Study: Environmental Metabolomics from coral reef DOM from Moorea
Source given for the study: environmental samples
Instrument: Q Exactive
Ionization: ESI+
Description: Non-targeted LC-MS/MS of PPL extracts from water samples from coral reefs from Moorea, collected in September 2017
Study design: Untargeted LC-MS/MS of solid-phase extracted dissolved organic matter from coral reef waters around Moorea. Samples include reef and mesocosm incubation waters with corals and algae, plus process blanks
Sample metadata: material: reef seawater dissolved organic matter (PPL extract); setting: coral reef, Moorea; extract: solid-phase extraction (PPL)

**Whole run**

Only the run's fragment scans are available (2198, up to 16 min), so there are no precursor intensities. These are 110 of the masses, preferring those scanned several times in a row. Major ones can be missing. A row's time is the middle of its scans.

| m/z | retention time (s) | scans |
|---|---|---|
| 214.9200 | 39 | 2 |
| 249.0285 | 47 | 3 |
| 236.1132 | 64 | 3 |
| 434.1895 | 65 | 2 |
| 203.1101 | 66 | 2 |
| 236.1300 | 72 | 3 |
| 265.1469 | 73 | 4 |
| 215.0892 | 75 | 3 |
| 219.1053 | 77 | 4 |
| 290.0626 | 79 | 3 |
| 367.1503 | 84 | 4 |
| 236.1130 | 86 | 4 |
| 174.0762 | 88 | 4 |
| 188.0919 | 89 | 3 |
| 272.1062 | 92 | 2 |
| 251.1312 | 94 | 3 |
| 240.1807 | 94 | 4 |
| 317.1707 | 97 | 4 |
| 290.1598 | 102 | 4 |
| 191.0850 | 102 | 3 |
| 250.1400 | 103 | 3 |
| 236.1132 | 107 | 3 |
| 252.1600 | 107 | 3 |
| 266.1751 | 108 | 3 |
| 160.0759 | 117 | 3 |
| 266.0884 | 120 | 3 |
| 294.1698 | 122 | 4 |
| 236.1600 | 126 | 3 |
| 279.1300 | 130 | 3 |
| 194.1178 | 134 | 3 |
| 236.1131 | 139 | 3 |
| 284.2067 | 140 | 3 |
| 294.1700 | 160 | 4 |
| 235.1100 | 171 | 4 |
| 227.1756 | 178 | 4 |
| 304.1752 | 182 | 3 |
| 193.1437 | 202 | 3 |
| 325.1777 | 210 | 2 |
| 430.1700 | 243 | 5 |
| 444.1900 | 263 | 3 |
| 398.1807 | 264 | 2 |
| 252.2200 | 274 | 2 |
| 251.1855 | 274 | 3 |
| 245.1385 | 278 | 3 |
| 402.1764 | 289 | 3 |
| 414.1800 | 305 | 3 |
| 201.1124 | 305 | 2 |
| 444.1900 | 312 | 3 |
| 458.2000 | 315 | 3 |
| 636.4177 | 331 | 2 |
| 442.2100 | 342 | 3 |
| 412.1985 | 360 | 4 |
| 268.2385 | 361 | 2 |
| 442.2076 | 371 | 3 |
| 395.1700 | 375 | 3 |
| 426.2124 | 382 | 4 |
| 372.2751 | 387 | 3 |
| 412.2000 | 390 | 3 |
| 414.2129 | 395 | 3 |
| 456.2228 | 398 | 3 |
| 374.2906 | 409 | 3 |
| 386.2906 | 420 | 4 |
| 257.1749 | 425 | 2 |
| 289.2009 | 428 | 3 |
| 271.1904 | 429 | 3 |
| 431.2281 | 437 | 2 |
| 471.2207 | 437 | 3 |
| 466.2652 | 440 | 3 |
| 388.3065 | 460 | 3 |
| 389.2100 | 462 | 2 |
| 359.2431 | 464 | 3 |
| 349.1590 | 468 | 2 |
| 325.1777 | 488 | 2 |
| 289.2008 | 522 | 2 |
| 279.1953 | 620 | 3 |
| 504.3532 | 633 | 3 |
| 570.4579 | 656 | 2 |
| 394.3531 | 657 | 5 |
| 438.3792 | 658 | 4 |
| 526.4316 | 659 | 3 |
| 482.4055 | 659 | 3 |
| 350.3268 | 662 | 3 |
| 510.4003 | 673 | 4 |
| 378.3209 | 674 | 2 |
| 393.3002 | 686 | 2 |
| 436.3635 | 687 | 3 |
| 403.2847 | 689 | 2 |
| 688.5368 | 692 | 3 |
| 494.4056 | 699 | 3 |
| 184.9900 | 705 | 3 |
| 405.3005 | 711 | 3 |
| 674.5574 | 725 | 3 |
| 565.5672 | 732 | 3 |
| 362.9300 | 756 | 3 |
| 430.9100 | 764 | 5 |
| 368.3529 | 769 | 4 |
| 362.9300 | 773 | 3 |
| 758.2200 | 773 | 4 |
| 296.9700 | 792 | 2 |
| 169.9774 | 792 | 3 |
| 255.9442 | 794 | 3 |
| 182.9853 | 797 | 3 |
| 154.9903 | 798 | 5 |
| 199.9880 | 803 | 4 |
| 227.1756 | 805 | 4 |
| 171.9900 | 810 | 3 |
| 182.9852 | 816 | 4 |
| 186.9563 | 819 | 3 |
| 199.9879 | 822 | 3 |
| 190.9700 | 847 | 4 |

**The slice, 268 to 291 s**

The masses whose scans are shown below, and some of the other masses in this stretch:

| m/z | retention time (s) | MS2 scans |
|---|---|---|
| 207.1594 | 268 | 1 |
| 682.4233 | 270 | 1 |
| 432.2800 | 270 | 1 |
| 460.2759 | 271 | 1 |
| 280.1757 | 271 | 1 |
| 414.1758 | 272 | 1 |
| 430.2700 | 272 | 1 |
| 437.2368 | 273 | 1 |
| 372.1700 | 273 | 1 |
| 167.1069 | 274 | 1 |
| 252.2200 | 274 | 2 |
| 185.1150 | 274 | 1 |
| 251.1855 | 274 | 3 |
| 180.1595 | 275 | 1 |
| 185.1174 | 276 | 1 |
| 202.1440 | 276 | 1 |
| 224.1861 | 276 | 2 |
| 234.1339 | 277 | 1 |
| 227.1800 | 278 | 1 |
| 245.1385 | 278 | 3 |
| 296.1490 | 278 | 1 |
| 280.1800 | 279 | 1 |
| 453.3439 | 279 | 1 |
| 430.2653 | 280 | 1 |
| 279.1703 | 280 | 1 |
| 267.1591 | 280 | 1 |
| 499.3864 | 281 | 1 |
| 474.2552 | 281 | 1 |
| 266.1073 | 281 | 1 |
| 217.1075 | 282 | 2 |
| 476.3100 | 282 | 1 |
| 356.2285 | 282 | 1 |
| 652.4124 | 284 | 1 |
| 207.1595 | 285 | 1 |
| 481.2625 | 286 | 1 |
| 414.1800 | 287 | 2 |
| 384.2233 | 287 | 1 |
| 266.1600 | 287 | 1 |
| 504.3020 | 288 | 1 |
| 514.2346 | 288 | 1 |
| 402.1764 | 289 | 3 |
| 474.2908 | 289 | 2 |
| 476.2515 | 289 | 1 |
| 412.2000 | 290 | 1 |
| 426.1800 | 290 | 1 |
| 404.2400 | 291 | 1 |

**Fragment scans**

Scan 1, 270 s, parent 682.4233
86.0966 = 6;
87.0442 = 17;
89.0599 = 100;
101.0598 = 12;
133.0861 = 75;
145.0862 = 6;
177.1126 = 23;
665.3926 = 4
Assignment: Ion formula probably C29H64NO16+.
Peak formulas, by exact mass: m/z 177.1126 C8H17O4+ | m/z 145.0862 C7H13O3+ | m/z 133.0861 C6H13O3+ | m/z 101.0598 C5H9O2+ | m/z 89.0599 C4H9O2+ | m/z 87.0442 C4H7O2+

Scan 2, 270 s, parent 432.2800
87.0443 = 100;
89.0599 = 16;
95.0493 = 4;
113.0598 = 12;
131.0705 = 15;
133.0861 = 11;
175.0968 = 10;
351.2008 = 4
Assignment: Likely Nonaethylene glycol, OCCOCCOCCOCCOCCOCCOCCOCCOCCO (C18H38O10, [M+NH4]+).
Peak formulas, by exact mass: m/z 351.2008 C16H31O8+ | m/z 175.0968 C8H15O4+ | m/z 133.0861 C6H13O3+ | m/z 131.0705 C6H11O3+ | m/z 113.0598 C6H9O2+ | m/z 95.0493 C6H7O+ | m/z 89.0599 C4H9O2+ | m/z 87.0443 C4H7O2+
Chance of each structure for C18H38O10 [M+NH4]+: Nonaethylene glycol, OCCOCCOCCOCCOCCOCCOCCOCCOCCO (0.79) | something else (0.21)

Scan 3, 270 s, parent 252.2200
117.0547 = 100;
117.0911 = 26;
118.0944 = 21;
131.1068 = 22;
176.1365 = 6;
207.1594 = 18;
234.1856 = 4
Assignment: Not annotated.

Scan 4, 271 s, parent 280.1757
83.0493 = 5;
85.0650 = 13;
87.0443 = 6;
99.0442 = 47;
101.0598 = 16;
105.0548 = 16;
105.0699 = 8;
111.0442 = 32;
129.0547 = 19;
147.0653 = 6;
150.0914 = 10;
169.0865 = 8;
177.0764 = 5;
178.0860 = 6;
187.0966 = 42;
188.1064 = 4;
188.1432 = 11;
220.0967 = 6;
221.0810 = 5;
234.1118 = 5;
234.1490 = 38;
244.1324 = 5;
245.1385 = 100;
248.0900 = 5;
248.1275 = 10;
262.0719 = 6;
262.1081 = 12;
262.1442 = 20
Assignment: Likely magnesium adduct ion: MgC14H26NO3+.

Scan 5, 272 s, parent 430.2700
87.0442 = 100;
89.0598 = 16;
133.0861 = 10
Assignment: Formula candidates: C20H42NNaO5P+ 0.17. Fragments with one fitting formula: 133.0861 C6H13O3+, 89.0598 C4H9O2+, 87.0442 C4H7O2+.

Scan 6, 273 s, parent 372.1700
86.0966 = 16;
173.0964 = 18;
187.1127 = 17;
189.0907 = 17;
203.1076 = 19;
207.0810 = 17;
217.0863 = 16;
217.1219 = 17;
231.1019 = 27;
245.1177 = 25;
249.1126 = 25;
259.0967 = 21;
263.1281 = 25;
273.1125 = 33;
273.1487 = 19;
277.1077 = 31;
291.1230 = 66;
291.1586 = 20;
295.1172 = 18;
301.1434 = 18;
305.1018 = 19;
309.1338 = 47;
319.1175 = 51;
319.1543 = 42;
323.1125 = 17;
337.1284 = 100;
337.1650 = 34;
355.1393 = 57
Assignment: Likely calcium adduct ion: CaC16H30NO6+.

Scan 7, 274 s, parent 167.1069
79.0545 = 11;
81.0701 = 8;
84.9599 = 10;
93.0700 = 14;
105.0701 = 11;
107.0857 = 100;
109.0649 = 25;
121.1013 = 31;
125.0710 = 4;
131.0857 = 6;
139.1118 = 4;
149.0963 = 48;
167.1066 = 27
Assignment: The ion is C10H15O2+. Possibly formed in the source.
Peak formulas, by exact mass: m/z 167.1066 precursor | m/z 149.0963 C10H13O+ | m/z 139.1118 C9H15O+ | m/z 131.0857 C10H11+ | m/z 121.1013 C9H13+ | m/z 109.0649 C7H9O+ | m/z 107.0857 C8H11+ | m/z 105.0701 C8H9+ | m/z 93.0700 C7H9+ | m/z 81.0701 C6H9+ | m/z 79.0545 C6H7+

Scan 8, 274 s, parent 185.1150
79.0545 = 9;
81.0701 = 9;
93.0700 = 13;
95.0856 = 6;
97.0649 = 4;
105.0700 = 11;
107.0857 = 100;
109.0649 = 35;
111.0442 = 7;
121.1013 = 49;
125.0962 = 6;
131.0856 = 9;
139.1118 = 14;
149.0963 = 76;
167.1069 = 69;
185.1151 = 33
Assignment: The ion is C8H18NaO3+. Another ion of the same compound would help confirm this.

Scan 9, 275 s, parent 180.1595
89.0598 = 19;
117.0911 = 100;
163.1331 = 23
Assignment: Tentatively Diethylene glycol diethyl ether, CCOCCOCCOCC (C8H18O3, [M+NH4]+).
Peak formulas, by exact mass: m/z 163.1331 C8H19O3+ | m/z 117.0911 C6H13O2+ | m/z 89.0598 C4H9O2+
Chance of each structure for C8H18O3 [M+NH4]+: Diethylene glycol diethyl ether, CCOCCOCCOCC (0.54) | 2,2-diethoxy-1-methoxypropane, CCOC(C)(COC)OCC (0.11) | 1,1,2-triethoxyethane, CCOCC(OCC)OCC (0.03) | 1,1-diethoxy-2-methoxypropane, CCOC(OCC)C(C)OC (0.03) | something else (0.29)

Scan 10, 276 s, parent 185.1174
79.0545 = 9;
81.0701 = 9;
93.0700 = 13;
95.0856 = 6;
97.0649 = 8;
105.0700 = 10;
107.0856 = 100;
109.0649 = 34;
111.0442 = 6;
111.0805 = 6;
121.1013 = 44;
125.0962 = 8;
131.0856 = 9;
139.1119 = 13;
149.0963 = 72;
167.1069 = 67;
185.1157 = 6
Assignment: C10H17O3+; most likely C10H16O3 as [M+H]+. No structure assigned.
Peak formulas, by exact mass: m/z 185.1157 precursor | m/z 167.1069 C10H15O2+ | m/z 149.0963 C10H13O+ | m/z 139.1119 C9H15O+ | m/z 131.0856 C10H11+ | m/z 125.0962 C8H13O+ | m/z 121.1013 C9H13+ | m/z 111.0805 C7H11O+ | m/z 111.0442 C6H7O2+ | m/z 109.0649 C7H9O+ | m/z 107.0856 C8H11+ | m/z 105.0700 C8H9+ | m/z 97.0649 C6H9O+ | m/z 95.0856 C7H11+ | m/z 93.0700 C7H9+ | m/z 81.0701 C6H9+ | m/z 79.0545 C6H7+
Chance of each structure for C10H16O3 [M+H]+: 3-isopropenyl-6-oxoheptanoic acid, C=C(C)C(CCC(C)=O)CC(=O)O (0.16) | CC(=O)CCCCC1CCC(=O)O1 (in silico) (0.08) | something else (0.76)

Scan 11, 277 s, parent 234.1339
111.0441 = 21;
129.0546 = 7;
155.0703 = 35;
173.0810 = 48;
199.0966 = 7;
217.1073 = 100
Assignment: The ion is C10H20NO5+.
Peak formulas, by exact mass: m/z 217.1073 C10H17O5+ | m/z 199.0966 C10H15O4+ | m/z 173.0810 C8H13O4+ | m/z 155.0703 C8H11O3+ | m/z 129.0546 C6H9O3+ | m/z 111.0441 C6H7O2+

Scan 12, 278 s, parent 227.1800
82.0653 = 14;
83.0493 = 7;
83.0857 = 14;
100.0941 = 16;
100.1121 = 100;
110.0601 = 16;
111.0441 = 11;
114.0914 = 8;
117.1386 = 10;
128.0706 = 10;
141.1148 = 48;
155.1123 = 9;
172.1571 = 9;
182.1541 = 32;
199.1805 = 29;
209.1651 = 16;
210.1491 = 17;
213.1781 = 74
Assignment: Fragments with one fitting formula: 83.0857 C6H11+.

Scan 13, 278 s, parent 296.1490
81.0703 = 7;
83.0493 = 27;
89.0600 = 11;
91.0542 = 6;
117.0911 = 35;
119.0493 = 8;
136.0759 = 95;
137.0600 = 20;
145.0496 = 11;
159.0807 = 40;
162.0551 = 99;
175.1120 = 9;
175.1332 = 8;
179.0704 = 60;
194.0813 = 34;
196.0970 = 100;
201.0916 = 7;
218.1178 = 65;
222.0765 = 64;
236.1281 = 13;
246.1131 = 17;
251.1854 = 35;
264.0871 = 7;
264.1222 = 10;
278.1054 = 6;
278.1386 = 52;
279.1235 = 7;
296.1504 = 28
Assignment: The ion is C15H22NO5+. Likely class: Carboxylic acids and derivatives.
Peak formulas, by exact mass: m/z 296.1504 precursor | m/z 279.1235 C15H19O5+ | m/z 278.1386 C15H20NO4+ | m/z 246.1131 C14H16NO3+ | m/z 236.1281 C13H18NO3+ | m/z 222.0765 C11H12NO4+ | m/z 218.1178 C13H16NO2+ | m/z 201.0916 C13H13O2+ | m/z 196.0970 C10H14NO3+ | m/z 194.0813 C10H12NO3+ | m/z 179.0704 C10H11O3+ | m/z 175.1332 C9H19O3+ | m/z 175.1120 C12H15O+ | m/z 162.0551 C9H8NO2+ | m/z 159.0807 C11H11O+ | m/z 145.0496 C6H9O4+ | m/z 137.0600 C8H9O2+ | m/z 136.0759 C8H10NO+ | m/z 119.0493 C8H7O+ | m/z 117.0911 C6H13O2+ | m/z 91.0542 C7H7+ | m/z 89.0600 C4H9O2+ | m/z 83.0493 C5H7O+ | m/z 81.0703 C6H9+

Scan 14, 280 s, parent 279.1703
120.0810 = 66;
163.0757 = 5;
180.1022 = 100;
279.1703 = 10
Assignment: C15H23N2O3+; most likely C15H22N2O3 as [M+H]+. No structure assigned. Likely class: Carboxylic acids and derivatives.
Peak formulas, by exact mass: m/z 279.1703 precursor | m/z 180.1022 C10H14NO2+ | m/z 163.0757 C10H11O2+ | m/z 120.0810 C8H10N+
Chance of each structure for C15H22N2O3 [M+H]+: COC(=O)C(Cc1ccccc1)NC(=O)C(N)C(C)C (0.19) | something else (0.81)

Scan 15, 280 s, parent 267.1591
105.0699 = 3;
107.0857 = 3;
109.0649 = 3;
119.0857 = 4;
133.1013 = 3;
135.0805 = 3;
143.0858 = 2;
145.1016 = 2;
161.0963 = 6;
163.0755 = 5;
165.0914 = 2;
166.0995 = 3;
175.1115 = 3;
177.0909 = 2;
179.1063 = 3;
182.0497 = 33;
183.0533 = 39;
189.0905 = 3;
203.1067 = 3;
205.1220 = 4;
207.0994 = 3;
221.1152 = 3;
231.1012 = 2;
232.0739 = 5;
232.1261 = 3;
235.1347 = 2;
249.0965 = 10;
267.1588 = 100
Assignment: Ion formula probably C15H23O4+.

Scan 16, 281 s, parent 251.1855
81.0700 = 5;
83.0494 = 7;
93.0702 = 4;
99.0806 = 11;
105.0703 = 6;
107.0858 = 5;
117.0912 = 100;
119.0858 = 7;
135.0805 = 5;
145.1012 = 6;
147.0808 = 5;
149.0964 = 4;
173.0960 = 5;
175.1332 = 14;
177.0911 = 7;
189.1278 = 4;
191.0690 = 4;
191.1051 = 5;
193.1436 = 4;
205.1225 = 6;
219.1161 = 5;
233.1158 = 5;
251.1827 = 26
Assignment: C12H27O5+; most likely C12H26O5 as [M+H]+. No structure assigned.
Peak formulas, by exact mass: m/z 251.1827 precursor | m/z 193.1436 C9H21O4+ | m/z 175.1332 C9H19O3+ | m/z 149.0964 C10H13O+ | m/z 135.0805 C9H11O+ | m/z 119.0858 C9H11+ | m/z 117.0912 C6H13O2+ | m/z 107.0858 C8H11+ | m/z 105.0703 C8H9+ | m/z 99.0806 C6H11O+ | m/z 93.0702 C7H9+ | m/z 83.0494 C5H7O+ | m/z 81.0700 C6H9+

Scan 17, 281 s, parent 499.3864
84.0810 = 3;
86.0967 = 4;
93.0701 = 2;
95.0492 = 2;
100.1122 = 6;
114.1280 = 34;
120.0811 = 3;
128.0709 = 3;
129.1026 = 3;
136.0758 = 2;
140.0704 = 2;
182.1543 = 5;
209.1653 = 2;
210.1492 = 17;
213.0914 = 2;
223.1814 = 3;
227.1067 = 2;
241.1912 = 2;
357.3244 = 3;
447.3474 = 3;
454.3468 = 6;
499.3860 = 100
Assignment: Formula candidates: C26H51N4O5+ 0.21. Fragments with one fitting formula: 136.0758 C8H10NO+, 129.1026 C6H13N2O+, 128.0709 C6H10NO2+, 120.0811 C8H10N+, 114.1280 C7H16N+, 100.1122 C6H14N+, 95.0492 C6H7O+, 93.0701 C7H9+, 86.0967 C5H12N+, 84.0810 C5H10N+.

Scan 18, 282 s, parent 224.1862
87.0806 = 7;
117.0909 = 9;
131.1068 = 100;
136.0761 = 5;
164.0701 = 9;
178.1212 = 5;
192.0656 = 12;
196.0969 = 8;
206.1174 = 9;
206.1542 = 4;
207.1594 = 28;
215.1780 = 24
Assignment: C10H26NO4+; most likely C10H22O4 as [M+NH4]+. No structure assigned.
Peak formulas, by exact mass: m/z 207.1594 C10H23O4+ | m/z 131.1068 C7H15O2+ | m/z 117.0909 C6H13O2+ | m/z 87.0806 C5H11O+

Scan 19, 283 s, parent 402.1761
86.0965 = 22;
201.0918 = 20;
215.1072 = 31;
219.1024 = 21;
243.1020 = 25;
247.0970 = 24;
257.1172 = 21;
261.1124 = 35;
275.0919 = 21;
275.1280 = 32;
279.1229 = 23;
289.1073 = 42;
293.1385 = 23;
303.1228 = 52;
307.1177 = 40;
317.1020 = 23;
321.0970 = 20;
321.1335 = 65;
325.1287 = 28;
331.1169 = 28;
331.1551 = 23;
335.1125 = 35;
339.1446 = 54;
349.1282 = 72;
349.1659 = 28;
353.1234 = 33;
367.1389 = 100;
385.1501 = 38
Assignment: The ion is C18H28NO9+.
Peak formulas, by exact mass: m/z 385.1501 C18H25O9+ | m/z 367.1389 C18H23O8+ | m/z 353.1234 C17H21O8+ | m/z 349.1282 C18H21O7+ | m/z 339.1446 C17H23O7+ | m/z 335.1125 C17H19O7+ | m/z 331.1169 C18H19O6+ | m/z 325.1287 C16H21O7+ | m/z 321.1335 C17H21O6+ | m/z 321.0970 C16H17O7+ | m/z 317.1020 C17H17O6+ | m/z 307.1177 C16H19O6+ | m/z 303.1228 C17H19O5+ | m/z 293.1385 C16H21O5+ | m/z 289.1073 C16H17O5+ | m/z 279.1229 C15H19O5+ | m/z 275.1280 C16H19O4+ | m/z 275.0919 C15H15O5+ | m/z 261.1124 C15H17O4+ | m/z 257.1172 C16H17O3+ | m/z 243.1020 C15H15O3+ | m/z 219.1024 C13H15O3+ | m/z 215.1072 C14H15O2+ | m/z 201.0918 C13H13O2+

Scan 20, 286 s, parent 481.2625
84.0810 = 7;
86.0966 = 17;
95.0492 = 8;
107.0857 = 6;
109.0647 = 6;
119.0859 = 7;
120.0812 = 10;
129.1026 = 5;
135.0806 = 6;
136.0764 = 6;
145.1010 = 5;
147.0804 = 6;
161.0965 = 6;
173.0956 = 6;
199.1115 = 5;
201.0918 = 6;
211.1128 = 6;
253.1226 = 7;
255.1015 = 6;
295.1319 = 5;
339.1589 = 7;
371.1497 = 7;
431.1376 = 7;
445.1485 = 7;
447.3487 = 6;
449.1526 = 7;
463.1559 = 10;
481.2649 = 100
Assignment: Fragments with one fitting formula: 145.1010 C11H13+, 135.0806 C9H11O+, 129.1026 C6H13N2O+, 120.0812 C8H10N+, 119.0859 C9H11+, 109.0647 C7H9O+, 107.0857 C8H11+, 95.0492 C6H7O+, 86.0966 C5H12N+, 84.0810 C5H10N+.

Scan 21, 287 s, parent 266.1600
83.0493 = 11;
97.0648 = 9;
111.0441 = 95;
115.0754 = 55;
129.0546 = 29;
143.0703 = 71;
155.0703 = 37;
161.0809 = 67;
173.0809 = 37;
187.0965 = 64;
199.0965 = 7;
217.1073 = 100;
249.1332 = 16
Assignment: C11H24NO6+; most likely C11H20O6 as [M+NH4]+. No structure assigned.
Peak formulas, by exact mass: m/z 249.1332 C11H21O6+ | m/z 217.1073 C10H17O5+ | m/z 199.0965 C10H15O4+ | m/z 187.0965 C9H15O4+ | m/z 173.0809 C8H13O4+ | m/z 161.0809 C7H13O4+ | m/z 155.0703 C8H11O3+ | m/z 143.0703 C7H11O3+ | m/z 129.0546 C6H9O3+ | m/z 115.0754 C6H11O2+ | m/z 111.0441 C6H7O2+ | m/z 97.0648 C6H9O+ | m/z 83.0493 C5H7O+
Chance of each structure for C11H20O6 [M+NH4]+: 6-O-[2-(2-hydroxyethoxy)ethyl] 1-O-methyl hexanedioate, COC(=O)CCCCC(=O)OCCOCCO (in silico) (0.15) | O=C(O)CCCCCC(=O)OCCOCCO (in silico) (0.03) | something else (0.82)

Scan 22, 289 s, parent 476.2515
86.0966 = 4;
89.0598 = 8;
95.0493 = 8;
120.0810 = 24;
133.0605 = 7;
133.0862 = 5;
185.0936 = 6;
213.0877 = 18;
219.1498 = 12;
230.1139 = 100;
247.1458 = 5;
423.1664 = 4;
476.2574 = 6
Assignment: Ion formula probably C23H34N5O6+.
Peak formulas, by exact mass: m/z 230.1139 C9H16N3O4+ | m/z 219.1498 C13H19N2O+ | m/z 213.0877 C9H13N2O4+ | m/z 133.0605 C4H9N2O3+ | m/z 120.0810 C8H10N+ | m/z 95.0493 C6H7O+ | m/z 86.0966 C5H12N+

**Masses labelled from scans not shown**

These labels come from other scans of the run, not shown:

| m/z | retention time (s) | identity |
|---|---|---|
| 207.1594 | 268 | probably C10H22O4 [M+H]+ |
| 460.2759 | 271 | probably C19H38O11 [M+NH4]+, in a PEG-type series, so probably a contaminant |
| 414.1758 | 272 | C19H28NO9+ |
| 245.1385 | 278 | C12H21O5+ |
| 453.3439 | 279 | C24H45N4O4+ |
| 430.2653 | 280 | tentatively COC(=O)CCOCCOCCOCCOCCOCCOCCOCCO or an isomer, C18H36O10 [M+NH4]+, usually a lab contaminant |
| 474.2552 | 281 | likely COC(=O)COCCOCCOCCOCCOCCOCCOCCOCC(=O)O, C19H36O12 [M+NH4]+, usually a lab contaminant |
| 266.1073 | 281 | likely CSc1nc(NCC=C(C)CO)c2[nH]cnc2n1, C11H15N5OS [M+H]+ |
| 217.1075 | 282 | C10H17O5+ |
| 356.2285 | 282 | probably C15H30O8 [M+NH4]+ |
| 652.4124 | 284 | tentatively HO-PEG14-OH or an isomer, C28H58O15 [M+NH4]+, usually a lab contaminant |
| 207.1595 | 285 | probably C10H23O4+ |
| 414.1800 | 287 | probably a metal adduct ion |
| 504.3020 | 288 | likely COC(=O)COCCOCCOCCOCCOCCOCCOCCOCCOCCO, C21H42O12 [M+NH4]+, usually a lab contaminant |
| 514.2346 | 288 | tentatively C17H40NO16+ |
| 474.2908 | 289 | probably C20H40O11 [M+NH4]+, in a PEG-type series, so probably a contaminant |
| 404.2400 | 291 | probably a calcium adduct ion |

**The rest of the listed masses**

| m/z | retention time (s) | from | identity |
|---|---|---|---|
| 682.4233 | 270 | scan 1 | tentatively C29H64NO16+ |
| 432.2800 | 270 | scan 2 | likely Nonaethylene glycol, C18H38O10 [M+NH4]+, usually a lab contaminant |
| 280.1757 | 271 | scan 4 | probably a magnesium adduct ion |
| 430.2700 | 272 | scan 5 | unlabelled |
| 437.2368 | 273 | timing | probably [M+Na]+ of the molecule that gives 432.2800 (likely Nonaethylene glycol), usually a lab contaminant |
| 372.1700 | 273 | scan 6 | probably a calcium adduct ion |
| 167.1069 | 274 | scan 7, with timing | probably [M+H-H2O]+ of the molecule that gives 185.1174 (C10H16O3) |
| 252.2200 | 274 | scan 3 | unlabelled |
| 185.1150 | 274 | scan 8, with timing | probably [M+Na]+ of the molecule that gives 180.1595 (tentatively Diethylene glycol diethyl ether), usually a lab contaminant |
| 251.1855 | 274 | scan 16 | probably C12H26O5 [M+H]+ |
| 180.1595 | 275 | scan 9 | tentatively Diethylene glycol diethyl ether, C8H18O3 [M+NH4]+, usually a lab contaminant |
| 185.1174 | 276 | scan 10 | probably C10H16O3 [M+H]+ |
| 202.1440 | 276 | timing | probably [M+NH4]+ of the molecule that gives 185.1174 (C10H16O3) |
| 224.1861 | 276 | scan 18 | probably C10H22O4 [M+NH4]+ |
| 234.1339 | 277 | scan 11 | C10H20NO5+ |
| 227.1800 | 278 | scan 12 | unlabelled |
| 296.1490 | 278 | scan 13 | C15H22NO5+ |
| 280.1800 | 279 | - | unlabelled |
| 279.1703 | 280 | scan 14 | probably C15H22N2O3 [M+H]+ |
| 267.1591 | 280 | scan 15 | tentatively C15H23O4+ |
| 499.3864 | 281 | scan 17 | unlabelled |
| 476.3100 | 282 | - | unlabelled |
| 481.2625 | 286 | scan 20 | unlabelled |
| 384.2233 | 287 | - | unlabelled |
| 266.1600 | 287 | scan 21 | probably C11H20O6 [M+NH4]+ |
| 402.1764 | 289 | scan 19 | C18H28NO9+ |
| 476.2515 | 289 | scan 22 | tentatively C23H34N5O6+ |
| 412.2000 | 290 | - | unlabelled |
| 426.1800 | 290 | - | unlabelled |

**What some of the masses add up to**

- At 270 s, 2 masses probably come from one molecule, likely Nonaethylene glycol (C18H38O10), usually a lab contaminant: 432.2800 [M+NH4]+ and 437.2368 [M+Na]+.
- At 275 s, 2 masses probably come from one molecule, tentatively Diethylene glycol diethyl ether (C8H18O3), usually a lab contaminant: 180.1595 [M+NH4]+ and 185.1150 [M+Na]+.
- At 276 s, 3 masses probably come from one molecule, C10H16O3: 185.1174 [M+H]+, 202.1440 [M+NH4]+ and 167.1069 [M+H-H2O]+.